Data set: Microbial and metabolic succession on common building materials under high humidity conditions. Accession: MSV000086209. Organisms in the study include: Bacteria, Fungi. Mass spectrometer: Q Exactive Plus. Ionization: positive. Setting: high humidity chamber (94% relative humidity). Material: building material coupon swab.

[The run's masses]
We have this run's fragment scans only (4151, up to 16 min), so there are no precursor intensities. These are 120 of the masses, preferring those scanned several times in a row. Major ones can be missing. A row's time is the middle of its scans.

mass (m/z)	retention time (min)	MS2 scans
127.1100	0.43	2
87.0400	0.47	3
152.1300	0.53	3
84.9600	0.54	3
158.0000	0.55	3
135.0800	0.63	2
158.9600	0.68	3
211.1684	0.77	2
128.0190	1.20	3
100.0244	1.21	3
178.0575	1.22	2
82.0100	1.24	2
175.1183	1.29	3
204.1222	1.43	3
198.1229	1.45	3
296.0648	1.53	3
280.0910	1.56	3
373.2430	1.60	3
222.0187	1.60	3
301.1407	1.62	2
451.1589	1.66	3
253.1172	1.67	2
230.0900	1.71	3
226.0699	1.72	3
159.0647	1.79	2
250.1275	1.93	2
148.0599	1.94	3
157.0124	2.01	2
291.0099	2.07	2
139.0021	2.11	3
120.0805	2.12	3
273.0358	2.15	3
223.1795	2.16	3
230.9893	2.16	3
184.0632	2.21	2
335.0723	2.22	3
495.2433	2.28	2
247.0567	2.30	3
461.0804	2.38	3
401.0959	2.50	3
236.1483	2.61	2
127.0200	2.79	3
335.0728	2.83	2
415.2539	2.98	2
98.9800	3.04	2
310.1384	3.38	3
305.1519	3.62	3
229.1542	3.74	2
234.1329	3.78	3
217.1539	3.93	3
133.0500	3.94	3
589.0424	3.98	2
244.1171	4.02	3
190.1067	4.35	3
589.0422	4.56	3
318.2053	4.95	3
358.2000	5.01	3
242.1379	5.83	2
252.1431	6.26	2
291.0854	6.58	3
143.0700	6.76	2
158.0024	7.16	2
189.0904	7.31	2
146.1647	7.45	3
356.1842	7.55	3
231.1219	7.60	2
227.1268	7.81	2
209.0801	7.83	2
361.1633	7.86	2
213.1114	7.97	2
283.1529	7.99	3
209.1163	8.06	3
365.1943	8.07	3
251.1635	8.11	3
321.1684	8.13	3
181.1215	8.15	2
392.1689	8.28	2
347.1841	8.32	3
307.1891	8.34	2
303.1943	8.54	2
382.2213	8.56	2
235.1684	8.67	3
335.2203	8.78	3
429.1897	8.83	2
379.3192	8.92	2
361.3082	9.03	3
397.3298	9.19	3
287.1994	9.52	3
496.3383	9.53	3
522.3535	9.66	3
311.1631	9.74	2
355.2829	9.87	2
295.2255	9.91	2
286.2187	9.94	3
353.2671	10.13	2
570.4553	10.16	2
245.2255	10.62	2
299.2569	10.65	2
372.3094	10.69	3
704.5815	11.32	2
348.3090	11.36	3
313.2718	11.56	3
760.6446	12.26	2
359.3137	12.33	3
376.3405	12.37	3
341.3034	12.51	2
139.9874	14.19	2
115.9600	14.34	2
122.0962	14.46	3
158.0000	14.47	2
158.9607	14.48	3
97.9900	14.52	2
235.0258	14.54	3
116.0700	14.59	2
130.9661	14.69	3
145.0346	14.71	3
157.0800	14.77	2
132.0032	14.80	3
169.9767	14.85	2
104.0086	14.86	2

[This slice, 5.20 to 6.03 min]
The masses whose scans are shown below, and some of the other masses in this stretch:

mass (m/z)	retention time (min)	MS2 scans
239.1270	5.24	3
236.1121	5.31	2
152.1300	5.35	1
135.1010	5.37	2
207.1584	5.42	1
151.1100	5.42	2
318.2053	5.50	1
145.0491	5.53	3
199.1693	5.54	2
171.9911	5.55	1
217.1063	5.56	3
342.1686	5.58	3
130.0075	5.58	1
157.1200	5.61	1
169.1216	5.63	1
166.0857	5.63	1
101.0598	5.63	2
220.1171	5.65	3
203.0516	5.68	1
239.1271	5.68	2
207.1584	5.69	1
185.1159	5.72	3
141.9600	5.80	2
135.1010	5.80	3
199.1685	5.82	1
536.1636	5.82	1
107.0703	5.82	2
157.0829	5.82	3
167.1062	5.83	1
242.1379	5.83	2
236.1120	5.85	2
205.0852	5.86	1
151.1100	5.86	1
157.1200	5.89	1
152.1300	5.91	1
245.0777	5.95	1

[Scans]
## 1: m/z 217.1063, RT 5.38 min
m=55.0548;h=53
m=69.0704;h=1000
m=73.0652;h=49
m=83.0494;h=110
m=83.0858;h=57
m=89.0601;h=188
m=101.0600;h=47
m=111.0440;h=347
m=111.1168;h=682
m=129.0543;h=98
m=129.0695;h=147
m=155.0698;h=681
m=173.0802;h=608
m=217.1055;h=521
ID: Ion C10H17O5+, likely [M+H]+ of C10H16O5; structure open.
Peaks:
- 217.1055 C10H17O5+ (precursor)
- 173.0802 C8H13O4+ (loss of C2H4O)
- 155.0698 C8H11O3+ (loss of C2H6O2)
- 129.0543 C6H9O3+ (loss of C4H8O2)
- 111.1168 C8H15+
- 111.0440 C6H7O2+
- 101.0600 C5H9O2+
- 89.0601 C4H9O2+
- 83.0858 C6H11+
- 83.0494 C5H7O+
- 73.0652 C4H9O+
- 69.0704 C5H9+
- 55.0548 C4H7+

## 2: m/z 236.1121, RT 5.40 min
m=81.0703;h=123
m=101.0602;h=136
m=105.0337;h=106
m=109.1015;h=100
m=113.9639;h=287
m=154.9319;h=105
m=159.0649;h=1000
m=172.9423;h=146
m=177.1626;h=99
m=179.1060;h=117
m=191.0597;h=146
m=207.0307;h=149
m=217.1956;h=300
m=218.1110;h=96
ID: Ion C9H18NO6+, likely [M+NH4]+ of C9H14O6; structure open.
Possible structures for C9H14O6 [M+NH4]+ (probability):
- 1,1-diacetyloxypropan-2-yl acetate, CC(=O)OC(C)C(OC(C)=O)OC(C)=O 0.10
- triacetin, CC(=O)OCC(COC(C)=O)OC(C)=O 0.10
- other 0.80
Peaks:
- 159.0649 C7H11O4+ (loss of C2H7NO2)
- 109.1015 C8H13+
- 105.0337 C7H5O+
- 101.0602 C5H9O2+
- 81.0703 C6H9+

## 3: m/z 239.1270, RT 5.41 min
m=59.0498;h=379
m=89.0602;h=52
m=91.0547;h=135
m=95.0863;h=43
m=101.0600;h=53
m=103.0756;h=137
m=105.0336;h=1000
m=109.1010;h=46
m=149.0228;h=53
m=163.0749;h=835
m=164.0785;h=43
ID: Ion C13H19O4+, likely [M+H]+ of C13H18O4; structure open.
Possible structures for C13H18O4 [M+H]+ (probability):
- 2-[2-(2-methoxyethoxy)ethoxy]-1-phenylethanone, COCCOCCOCC(=O)c1ccccc1 0.14
- 1-(2-hydroxypropoxy)propan-2-yl benzoate, CC(O)COCC(C)OC(=O)c1ccccc1 0.09
- other 0.77
Peaks:
- 163.0749 C10H11O2+ (loss of C3H8O2)
- 109.1010 C8H13+
- 105.0336 C7H5O+
- 103.0756 C5H11O2+
- 101.0600 C5H9O2+
- 95.0863 C7H11+
- 91.0547 C7H7+
- 89.0602 C4H9O2+
- 59.0498 C3H7O+

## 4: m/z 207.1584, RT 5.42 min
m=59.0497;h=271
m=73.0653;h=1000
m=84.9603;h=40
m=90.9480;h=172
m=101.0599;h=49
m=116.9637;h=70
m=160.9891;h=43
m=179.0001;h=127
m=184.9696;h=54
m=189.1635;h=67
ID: Ion C10H23O4+, likely [M+H]+ of C10H22O4; structure open. Likely class: Organooxygen compounds.
Possible structures for C10H22O4 [M+H]+ (probability):
- COCC(C)OCC(C)OCC(C)O 0.42
- 2-[2-(2-methoxypropoxy)propoxy]propan-1-ol, COC(C)COC(C)COC(C)CO 0.08
- 1-[2-(2-methoxypropoxy)propoxy]propan-2-ol, COC(C)COC(C)COCC(C)O 0.04
- 1-[2-(1-methoxypropan-2-yloxy)propoxy]propan-2-ol, COCC(C)OC(C)COCC(C)O 0.03
- 1-[1-(2-methoxypropoxy)propan-2-yloxy]propan-2-ol, COC(C)COCC(C)OCC(C)O 0.03
- other 0.40
Peaks:
- 101.0599 C5H9O2+
- 73.0653 C4H9O+
- 59.0497 C3H7O+

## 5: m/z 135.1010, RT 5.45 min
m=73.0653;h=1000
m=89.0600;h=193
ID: Composition C6H15O3+; not identified further. Likely class: Organooxygen compounds.
Peaks:
- 89.0600 C4H9O2+ (loss of C2H6O)
- 73.0653 C4H9O+ (loss of C2H6O2)

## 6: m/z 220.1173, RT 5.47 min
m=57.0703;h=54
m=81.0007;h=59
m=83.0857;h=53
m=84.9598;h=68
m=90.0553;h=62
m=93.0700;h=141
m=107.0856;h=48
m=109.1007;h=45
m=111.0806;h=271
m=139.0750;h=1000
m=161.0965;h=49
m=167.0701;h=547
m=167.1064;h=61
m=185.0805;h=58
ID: Ion C9H18NO5+, likely [M+NH4]+ of C9H14O5; structure open.
Possible structures for C9H14O5 [M+NH4]+ (probability):
- 4-oxononanedioic acid, O=C(O)CCCCC(=O)CCC(=O)O 0.05
- 5-oxononanedioic acid, O=C(O)CCCC(=O)CCCC(=O)O 0.05
- other 0.90
Peaks:
- 185.0805 C9H13O4+ (loss of H2O + NH3)
- 167.0701 C9H11O3+ (loss of 2 H2O + NH3)
- 139.0750 C8H11O2+
- 111.0806 C7H11O+
- 109.1007 C8H13+
- 107.0856 C8H11+
- 93.0700 C7H9+
- 83.0857 C6H11+
- 57.0703 C4H9+

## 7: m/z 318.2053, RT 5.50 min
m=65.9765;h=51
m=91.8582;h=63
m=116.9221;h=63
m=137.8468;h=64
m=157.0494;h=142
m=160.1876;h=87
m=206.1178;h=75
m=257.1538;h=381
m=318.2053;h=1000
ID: Composition C19H28NO3+; not identified further.

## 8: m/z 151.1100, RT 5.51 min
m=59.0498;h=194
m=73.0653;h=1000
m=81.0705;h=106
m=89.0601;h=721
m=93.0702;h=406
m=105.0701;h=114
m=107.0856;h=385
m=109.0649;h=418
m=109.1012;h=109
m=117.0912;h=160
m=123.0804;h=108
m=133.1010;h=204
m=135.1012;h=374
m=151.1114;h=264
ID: Composition C10H15O+; not identified further.
Peaks:
- 151.1114 C10H15O+ (precursor)
- 133.1010 C10H13+ (loss of H2O)
- 123.0804 C8H11O+ (loss of C2H4)
- 109.1012 C8H13+ (loss of C2H2O)
- 109.0649 C7H9O+ (loss of C3H6)
- 107.0856 C8H11+ (loss of C2H4O)
- 105.0701 C8H9+ (loss of C2H6O)
- 93.0702 C7H9+ (loss of C3H6O)
- 81.0705 C6H9+ (loss of C4H6O)
- 73.0653 C4H9O+ (loss of C6H6)
- 59.0498 C3H7O+ (loss of C7H8)

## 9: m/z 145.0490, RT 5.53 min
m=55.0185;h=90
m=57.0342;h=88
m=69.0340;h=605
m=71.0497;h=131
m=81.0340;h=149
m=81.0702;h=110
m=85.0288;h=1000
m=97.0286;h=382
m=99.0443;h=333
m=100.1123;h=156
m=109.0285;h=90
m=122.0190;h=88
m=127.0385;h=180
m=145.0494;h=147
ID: Composition C6H9O4+; not identified further.
Peaks:
- 145.0494 C6H9O4+ (precursor)
- 127.0385 C6H7O3+ (loss of H2O)
- 109.0285 C6H5O2+ (loss of 2 H2O)
- 99.0443 C5H7O2+ (loss of CH2O2)
- 97.0286 C5H5O2+ (loss of CH4O2)
- 85.0288 C4H5O2+ (loss of C2H4O2)
- 81.0340 C5H5O+ (loss of CH2O2 + H2O)
- 71.0497 C4H7O+ (loss of C2H2O3)
- 69.0340 C4H5O+ (loss of C2H4O3)
- 57.0342 C3H5O+ (loss of C3H4O3)
- 55.0185 C3H3O+ (loss of C3H6O3)

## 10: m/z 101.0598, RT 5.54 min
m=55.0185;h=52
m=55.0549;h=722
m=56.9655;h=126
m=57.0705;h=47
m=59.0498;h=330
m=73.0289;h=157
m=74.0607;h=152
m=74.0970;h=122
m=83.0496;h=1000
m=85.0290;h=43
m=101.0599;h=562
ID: Composition C5H9O2+; not identified further.
Peaks:
- 101.0599 C5H9O2+ (precursor)
- 85.0290 C4H5O2+ (loss of CH4)
- 83.0496 C5H7O+ (loss of H2O)
- 73.0289 C3H5O2+ (loss of C2H4)
- 59.0498 C3H7O+ (loss of C2H2O)
- 57.0705 C4H9+ (loss of CO2)
- 55.0549 C4H7+ (loss of CH2O2)
- 55.0185 C3H3O+ (loss of C2H6O)

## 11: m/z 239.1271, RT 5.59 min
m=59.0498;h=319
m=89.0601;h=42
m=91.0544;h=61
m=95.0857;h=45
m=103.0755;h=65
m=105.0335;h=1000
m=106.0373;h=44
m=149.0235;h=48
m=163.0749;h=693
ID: Ion C13H19O4+, likely [M+H]+ of C13H18O4; structure open.
Possible structures for C13H18O4 [M+H]+ (probability):
- 2-[2-(2-methoxyethoxy)ethoxy]-1-phenylethanone, COCCOCCOCC(=O)c1ccccc1 0.14
- 1-(2-hydroxypropoxy)propan-2-yl benzoate, CC(O)COCC(C)OC(=O)c1ccccc1 0.09
- other 0.77
Peaks:
- 163.0749 C10H11O2+ (loss of C3H8O2)
- 105.0335 C7H5O+
- 103.0755 C5H11O2+
- 95.0857 C7H11+
- 91.0544 C7H7+
- 89.0601 C4H9O2+
- 59.0498 C3H7O+

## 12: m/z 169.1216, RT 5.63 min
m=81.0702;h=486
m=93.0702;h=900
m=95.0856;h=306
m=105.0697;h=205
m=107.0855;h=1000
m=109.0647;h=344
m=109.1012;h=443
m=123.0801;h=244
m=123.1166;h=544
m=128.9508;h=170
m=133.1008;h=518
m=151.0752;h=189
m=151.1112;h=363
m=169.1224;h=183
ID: Ion C10H17O2+, likely [M+H]+ of C10H16O2; structure open.
Peaks:
- 169.1224 C10H17O2+ (precursor)
- 151.1112 C10H15O+ (loss of H2O)
- 133.1008 C10H13+ (loss of 2 H2O)
- 123.1166 C9H15+ (loss of CH2O2)
- 123.0801 C8H11O+ (loss of C2H6O)
- 109.1012 C8H13+ (loss of C2H4O2)
- 109.0647 C7H9O+ (loss of C3H8O)
- 107.0855 C8H11+ (loss of C2H6O2)
- 105.0697 C8H9+
- 95.0856 C7H11+ (loss of C3H6O2)
- 93.0702 C7H9+ (loss of C3H8O2)
- 81.0702 C6H9+ (loss of C4H8O2)

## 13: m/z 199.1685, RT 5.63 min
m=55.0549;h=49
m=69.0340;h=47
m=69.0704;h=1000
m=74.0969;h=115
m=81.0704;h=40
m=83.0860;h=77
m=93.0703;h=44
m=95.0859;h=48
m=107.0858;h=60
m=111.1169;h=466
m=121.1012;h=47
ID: Composition C12H23O2+; not identified further.
Peaks:
- 121.1012 C9H13+
- 111.1169 C8H15+ (loss of C4H8O2)
- 107.0858 C8H11+
- 95.0859 C7H11+
- 93.0703 C7H9+
- 83.0860 C6H11+
- 81.0704 C6H9+
- 69.0704 C5H9+
- 69.0340 C4H5O+
- 55.0549 C4H7+

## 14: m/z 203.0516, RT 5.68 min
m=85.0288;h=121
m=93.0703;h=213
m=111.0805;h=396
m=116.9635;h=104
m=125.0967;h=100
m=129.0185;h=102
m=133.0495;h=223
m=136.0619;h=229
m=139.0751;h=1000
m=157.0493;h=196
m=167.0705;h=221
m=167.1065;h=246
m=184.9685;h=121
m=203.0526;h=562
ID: Tentative composition C6H12NaO6+. The call may need more than this one scan. Much of the strong signal is not assigned to this ion.

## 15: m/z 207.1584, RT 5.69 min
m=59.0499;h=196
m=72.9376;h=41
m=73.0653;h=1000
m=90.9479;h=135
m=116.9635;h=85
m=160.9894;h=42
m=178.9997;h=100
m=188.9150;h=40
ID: Ion C10H23O4+, likely [M+H]+ of C10H22O4; structure open. Likely class: Organooxygen compounds.
Possible structures for C10H22O4 [M+H]+ (probability):
- COCC(C)OCC(C)OCC(C)O 0.42
- 2-[2-(2-methoxypropoxy)propoxy]propan-1-ol, COC(C)COC(C)COC(C)CO 0.08
- 1-[2-(2-methoxypropoxy)propoxy]propan-2-ol, COC(C)COC(C)COCC(C)O 0.04
- 1-[2-(1-methoxypropan-2-yloxy)propoxy]propan-2-ol, COCC(C)OC(C)COCC(C)O 0.03
- 1-[1-(2-methoxypropoxy)propan-2-yloxy]propan-2-ol, COC(C)COCC(C)OCC(C)O 0.03
- other 0.40
Peaks:
- 73.0653 C4H9O+
- 59.0499 C3H7O+

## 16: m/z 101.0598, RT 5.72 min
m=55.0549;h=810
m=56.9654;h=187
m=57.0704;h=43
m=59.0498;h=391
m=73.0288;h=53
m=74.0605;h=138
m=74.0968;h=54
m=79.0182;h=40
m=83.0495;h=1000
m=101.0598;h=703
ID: Ion C5H9O2+, likely [M+H]+ of C5H8O2; structure open.
Possible structures for C5H8O2 [M+H]+ (probability):
- Acetylacetone, CC(=O)CC(C)=O 0.35
- 4-Oxopentanal, CC(=O)CCC=O 0.10
- Glutaraldehyde, O=CCCCC=O 0.09
- other 0.46
Peaks:
- 101.0598 C5H9O2+ (precursor)
- 83.0495 C5H7O+ (loss of H2O)
- 73.0288 C3H5O2+ (loss of C2H4)
- 59.0498 C3H7O+ (loss of C2H2O)
- 57.0704 C4H9+ (loss of CO2)
- 55.0549 C4H7+ (loss of CH2O2)

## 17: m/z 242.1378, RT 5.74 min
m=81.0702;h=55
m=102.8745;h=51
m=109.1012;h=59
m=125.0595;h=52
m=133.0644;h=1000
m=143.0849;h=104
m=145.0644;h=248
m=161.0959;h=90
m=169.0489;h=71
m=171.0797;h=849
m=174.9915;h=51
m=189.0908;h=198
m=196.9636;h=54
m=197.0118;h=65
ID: Ion C12H20NO4+, likely [M+NH4]+ of C12H16O4; structure open.
Possible structures for C12H16O4 [M+NH4]+ (probability):
- 1-(1,3-Dihydro-4-hydroxy-1-isobenzofuran, CC(O)C(O)CC1OCc2c(O)cccc21 0.13
- 5-[3-hydroxy-2-(hydroxymethyl)phenyl]pent-4-ene-2,3-diol, CC(O)C(O)C=Cc1cccc(O)c1CO 0.10
- other 0.77
Peaks:
- 189.0908 C12H13O2+ (loss of 2 H2O + NH3)
- 171.0797 C12H11O+
- 169.0489 C8H9O4+ (loss of C4H11N)
- 161.0959 C11H13O+
- 145.0644 C10H9O+
- 143.0849 C11H11+
- 133.0644 C9H9O+
- 125.0595 C7H9O2+
- 109.1012 C8H13+
- 81.0702 C6H9+

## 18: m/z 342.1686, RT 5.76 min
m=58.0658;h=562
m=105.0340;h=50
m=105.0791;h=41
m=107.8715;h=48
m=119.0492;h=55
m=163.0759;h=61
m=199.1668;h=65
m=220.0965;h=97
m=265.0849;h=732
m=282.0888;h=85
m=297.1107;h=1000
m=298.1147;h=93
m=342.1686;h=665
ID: Composition C20H24NO4+; not identified further. Likely class: Aporphines.
Peaks:
- 342.1686 C20H24NO4+ (precursor)
- 297.1107 C18H17O4+ (loss of C2H7N)
- 265.0849 C17H13O3+
- 220.0965 C12H14NO3+
- 163.0759 C10H11O2+
- 119.0492 C8H7O+
- 105.0340 C7H5O+
- 58.0658 C3H8N+

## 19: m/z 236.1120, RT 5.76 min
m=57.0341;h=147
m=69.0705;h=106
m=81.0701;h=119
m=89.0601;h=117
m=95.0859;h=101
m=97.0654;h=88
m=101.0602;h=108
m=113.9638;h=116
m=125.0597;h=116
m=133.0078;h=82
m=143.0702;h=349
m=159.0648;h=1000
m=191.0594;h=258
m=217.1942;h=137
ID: Composition C9H18NO6+; not identified further.
Possible structures for C9H14O6 [M+NH4]+ (probability):
- triacetin, CC(=O)OCC(COC(C)=O)OC(C)=O 0.39
- COC1C2OC(=O)OC2C(O)OC1(C)C 0.06
- other 0.55
Peaks:
- 159.0648 C7H11O4+ (loss of C2H7NO2)
- 143.0702 C7H11O3+ (loss of C2H7NO3)
- 125.0597 C7H9O2+
- 101.0602 C5H9O2+
- 97.0654 C6H9O+
- 95.0859 C7H11+
- 89.0601 C4H9O2+
- 81.0701 C6H9+
- 69.0705 C5H9+
- 57.0341 C3H5O+

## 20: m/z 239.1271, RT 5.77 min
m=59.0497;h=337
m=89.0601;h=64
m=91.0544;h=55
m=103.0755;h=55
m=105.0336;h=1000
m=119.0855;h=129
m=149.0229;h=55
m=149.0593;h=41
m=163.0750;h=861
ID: Ion C13H19O4+, likely [M+H]+ of C13H18O4; structure open.
Possible structures for C13H18O4 [M+H]+ (probability):
- 2-[2-(2-methoxyethoxy)ethoxy]-1-phenylethanone, COCCOCCOCC(=O)c1ccccc1 0.14
- 1-(2-hydroxypropoxy)propan-2-yl benzoate, CC(O)COCC(C)OC(=O)c1ccccc1 0.09
- other 0.77
Peaks:
- 163.0750 C10H11O2+ (loss of C3H8O2)
- 149.0593 C9H9O2+ (loss of C4H10O2)
- 119.0855 C9H11+
- 105.0336 C7H5O+
- 103.0755 C5H11O2+
- 91.0544 C7H7+
- 89.0601 C4H9O2+
- 59.0497 C3H7O+

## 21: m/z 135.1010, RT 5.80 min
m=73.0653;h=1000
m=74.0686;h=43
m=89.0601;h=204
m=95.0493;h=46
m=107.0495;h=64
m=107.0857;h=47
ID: Composition C6H15O3+; not identified further. Likely class: Organooxygen compounds.
Peaks:
- 89.0601 C4H9O2+ (loss of C2H6O)
- 73.0653 C4H9O+ (loss of C2H6O2)

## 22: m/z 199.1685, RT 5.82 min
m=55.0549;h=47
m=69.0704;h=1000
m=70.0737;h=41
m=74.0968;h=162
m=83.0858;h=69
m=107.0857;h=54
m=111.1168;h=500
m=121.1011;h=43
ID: Composition C12H23O2+; not identified further.
Peaks:
- 121.1011 C9H13+
- 111.1168 C8H15+ (loss of C4H8O2)
- 107.0857 C8H11+
- 83.0858 C6H11+
- 69.0704 C5H9+
- 55.0549 C4H7+

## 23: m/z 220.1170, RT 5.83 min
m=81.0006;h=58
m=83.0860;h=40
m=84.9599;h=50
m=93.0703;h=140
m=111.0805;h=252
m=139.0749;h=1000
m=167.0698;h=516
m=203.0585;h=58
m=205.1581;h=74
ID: Ion C9H18NO5+, likely [M+NH4]+ of C9H14O5; structure open.
Possible structures for C9H14O5 [M+NH4]+ (probability):
- 4-oxononanedioic acid, O=C(O)CCCCC(=O)CCC(=O)O 0.05
- 5-oxononanedioic acid, O=C(O)CCCC(=O)CCCC(=O)O 0.05
- other 0.90
Peaks:
- 167.0698 C9H11O3+ (loss of 2 H2O + NH3)
- 139.0749 C8H11O2+
- 111.0805 C7H11O+
- 93.0703 C7H9+
- 83.0860 C6H11+

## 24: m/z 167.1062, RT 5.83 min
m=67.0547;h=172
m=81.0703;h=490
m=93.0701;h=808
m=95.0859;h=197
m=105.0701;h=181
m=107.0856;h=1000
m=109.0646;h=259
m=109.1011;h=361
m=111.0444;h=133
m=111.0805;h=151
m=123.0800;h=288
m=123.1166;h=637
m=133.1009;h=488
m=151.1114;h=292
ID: Ion C10H15O2+, likely [M+H]+ of C10H14O2; structure open.
Possible structures for C10H14O2 [M+H]+ (probability):
- Nepetalactone, CC1=COC(=O)C2C(C)CCC12 0.07
- Wine lactone, CC1=CC2OC(=O)C(C)C2CC1 0.04
- other 0.89
Peaks:
- 123.1166 C9H15+ (loss of CO2)
- 123.0800 C8H11O+ (loss of C2H4O)
- 111.0805 C7H11O+ (loss of C3H4O)
- 111.0444 C6H7O2+ (loss of C4H8)
- 109.1011 C8H13+ (loss of C2H2O2)
- 109.0646 C7H9O+ (loss of C3H6O)
- 107.0856 C8H11+ (loss of C2H4O2)
- 105.0701 C8H9+ (loss of C2H6O2)
- 95.0859 C7H11+ (loss of C3H4O2)
- 93.0701 C7H9+ (loss of C3H6O2)
- 81.0703 C6H9+ (loss of C4H6O2)
- 67.0547 C5H7+

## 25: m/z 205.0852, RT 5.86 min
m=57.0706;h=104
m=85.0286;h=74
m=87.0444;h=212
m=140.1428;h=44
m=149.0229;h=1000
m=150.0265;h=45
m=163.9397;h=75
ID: Tentatively Monobutyl phthalate, CCCCOC(=O)c1ccccc1C(=O)O (C12H14O4, [M+H-H2O]+).
Possible structures for C12H14O4 [M+H-H2O]+ (probability):
- Monobutyl phthalate, CCCCOC(=O)c1ccccc1C(=O)O 0.64
- other 0.36
Peaks:
- 149.0229 C8H5O3+ (loss of C4H8)
- 87.0444 C4H7O2+
- 85.0286 C4H5O2+
- 57.0706 C4H9+

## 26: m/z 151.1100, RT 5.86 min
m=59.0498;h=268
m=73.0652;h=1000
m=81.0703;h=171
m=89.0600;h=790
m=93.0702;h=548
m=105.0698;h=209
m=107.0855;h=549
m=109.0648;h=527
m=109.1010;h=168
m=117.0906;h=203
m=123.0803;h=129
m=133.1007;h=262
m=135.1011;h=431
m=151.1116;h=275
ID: Composition C10H15O+; not identified further.
Peaks:
- 151.1116 C10H15O+ (precursor)
- 133.1007 C10H13+ (loss of H2O)
- 123.0803 C8H11O+ (loss of C2H4)
- 109.1010 C8H13+ (loss of C2H2O)
- 109.0648 C7H9O+ (loss of C3H6)
- 107.0855 C8H11+ (loss of C2H4O)
- 105.0698 C8H9+ (loss of C2H6O)
- 93.0702 C7H9+ (loss of C3H6O)
- 81.0703 C6H9+ (loss of C4H6O)
- 73.0652 C4H9O+ (loss of C6H6)
- 59.0498 C3H7O+ (loss of C7H8)

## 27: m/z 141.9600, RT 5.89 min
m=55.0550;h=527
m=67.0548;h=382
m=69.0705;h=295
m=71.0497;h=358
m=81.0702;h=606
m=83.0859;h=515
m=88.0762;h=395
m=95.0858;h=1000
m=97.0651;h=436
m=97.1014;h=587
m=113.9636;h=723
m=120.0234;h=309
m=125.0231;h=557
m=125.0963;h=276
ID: No confident formula. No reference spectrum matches.

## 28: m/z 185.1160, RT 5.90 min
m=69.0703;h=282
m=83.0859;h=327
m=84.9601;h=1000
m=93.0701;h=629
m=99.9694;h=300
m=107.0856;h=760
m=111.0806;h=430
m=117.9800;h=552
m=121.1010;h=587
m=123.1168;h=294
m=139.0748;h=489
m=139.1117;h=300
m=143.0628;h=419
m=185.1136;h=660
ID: Mass differences fit CH2O2 to 139.1117, C2H6O to 139.0748, CH2O2 + H2O to 121.1010. Fragments with one fitting formula: 139.1117 C9H15O+, 123.1168 C9H15+, 121.1010 C9H13+, 111.0806 C7H11O+, 107.0856 C8H11+, 93.0701 C7H9+, 83.0859 C6H11+, 69.0703 C5H9+. No confident formula. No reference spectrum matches.

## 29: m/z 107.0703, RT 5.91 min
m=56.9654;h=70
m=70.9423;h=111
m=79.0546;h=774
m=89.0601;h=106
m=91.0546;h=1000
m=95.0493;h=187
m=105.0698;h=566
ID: Composition C4H11O3+; not identified further. This scan alone may not settle the call. Much of the strong signal is not assigned to this ion.

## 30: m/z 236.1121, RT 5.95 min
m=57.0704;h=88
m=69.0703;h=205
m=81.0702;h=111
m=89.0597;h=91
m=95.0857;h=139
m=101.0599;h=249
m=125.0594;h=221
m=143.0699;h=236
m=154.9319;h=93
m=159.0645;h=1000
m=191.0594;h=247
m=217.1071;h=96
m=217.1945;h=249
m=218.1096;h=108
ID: Tentative composition C9H18NO6+.
Possible structures for C9H14O6 [M+NH4]+ (probability):
- triacetin, CC(=O)OCC(COC(C)=O)OC(C)=O 0.35
- other 0.65
Peaks:
- 159.0645 C7H11O4+ (loss of C2H7NO2)
- 143.0699 C7H11O3+ (loss of C2H7NO3)
- 125.0594 C7H9O2+
- 101.0599 C5H9O2+
- 95.0857 C7H11+
- 89.0597 C4H9O2+
- 81.0702 C6H9+
- 69.0703 C5H9+
- 57.0704 C4H9+

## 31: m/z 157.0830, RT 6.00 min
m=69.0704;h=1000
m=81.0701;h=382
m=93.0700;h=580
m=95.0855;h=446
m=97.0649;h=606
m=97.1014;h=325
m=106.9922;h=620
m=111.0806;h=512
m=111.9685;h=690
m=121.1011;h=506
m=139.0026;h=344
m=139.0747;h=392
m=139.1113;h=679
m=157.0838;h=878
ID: Tentative composition C6H14NaO3+. This ion alone may not settle the call. Much of the strong signal is not assigned to this ion.

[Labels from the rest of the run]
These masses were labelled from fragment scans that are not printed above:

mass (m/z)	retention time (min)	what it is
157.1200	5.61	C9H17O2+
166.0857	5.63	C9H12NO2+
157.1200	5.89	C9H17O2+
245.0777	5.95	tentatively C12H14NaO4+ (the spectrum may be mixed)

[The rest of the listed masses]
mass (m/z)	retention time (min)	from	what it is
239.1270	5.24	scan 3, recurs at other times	probably C13H18O4 [M+H]+ (perhaps background, or a peak's tail)
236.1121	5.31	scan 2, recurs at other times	probably C9H14O6 [M+NH4]+ (perhaps background, or a peak's tail)
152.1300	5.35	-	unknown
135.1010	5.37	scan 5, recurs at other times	C6H15O3+ (perhaps background, or a peak's tail)
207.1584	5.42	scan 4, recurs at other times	probably C10H22O4 [M+H]+ (perhaps background, or a peak's tail)
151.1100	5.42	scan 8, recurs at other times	C10H15O+ (perhaps background, or a peak's tail)
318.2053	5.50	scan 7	probably C19H28NO3+
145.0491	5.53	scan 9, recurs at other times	C6H9O4+ (perhaps background, or a peak's tail)
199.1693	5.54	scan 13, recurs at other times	C12H23O2+ (perhaps background, or a peak's tail)
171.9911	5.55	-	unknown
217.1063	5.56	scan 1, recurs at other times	probably C10H16O5 [M+H]+ (perhaps background, or a peak's tail)
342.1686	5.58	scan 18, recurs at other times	C20H24NO4+ (perhaps background, or a peak's tail)
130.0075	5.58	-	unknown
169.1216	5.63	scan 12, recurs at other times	probably C10H16O2 [M+H]+ (perhaps background, or a peak's tail)
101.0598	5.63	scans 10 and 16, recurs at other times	probably C5H8O2 [M+H]+ (perhaps background, or a peak's tail)
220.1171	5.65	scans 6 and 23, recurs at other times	probably C9H14O5 [M+NH4]+ (perhaps background, or a peak's tail)
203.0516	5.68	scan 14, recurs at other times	tentatively C6H12NaO6+ (the spectrum may be mixed) (perhaps background, or a peak's tail)
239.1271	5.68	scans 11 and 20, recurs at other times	probably C13H18O4 [M+H]+ (perhaps background, or a peak's tail)
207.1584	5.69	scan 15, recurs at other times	probably C10H22O4 [M+H]+ (perhaps background, or a peak's tail)
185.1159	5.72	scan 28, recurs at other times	unknown (perhaps background, or a peak's tail)
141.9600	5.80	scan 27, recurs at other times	unknown (perhaps background, or a peak's tail)
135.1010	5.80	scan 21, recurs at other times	C6H15O3+ (perhaps background, or a peak's tail)
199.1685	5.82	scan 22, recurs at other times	C12H23O2+ (perhaps background, or a peak's tail)
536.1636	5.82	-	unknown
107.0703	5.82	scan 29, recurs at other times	probably C4H11O3+ (the spectrum may be mixed) (perhaps background, or a peak's tail)
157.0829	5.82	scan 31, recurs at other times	tentatively C6H14NaO3+ (the spectrum may be mixed) (perhaps background, or a peak's tail)
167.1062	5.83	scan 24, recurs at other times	probably C10H14O2 [M+H]+ (perhaps background, or a peak's tail)
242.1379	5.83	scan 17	probably C12H16O4 [M+NH4]+
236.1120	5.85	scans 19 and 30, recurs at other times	C9H18NO6+ (perhaps background, or a peak's tail)
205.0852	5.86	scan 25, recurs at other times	tentatively Monobutyl phthalate, C12H14O4 [M+H-H2O]+, usually a lab contaminant (perhaps background, or a peak's tail)
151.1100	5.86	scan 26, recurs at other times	C10H15O+ (perhaps background, or a peak's tail)
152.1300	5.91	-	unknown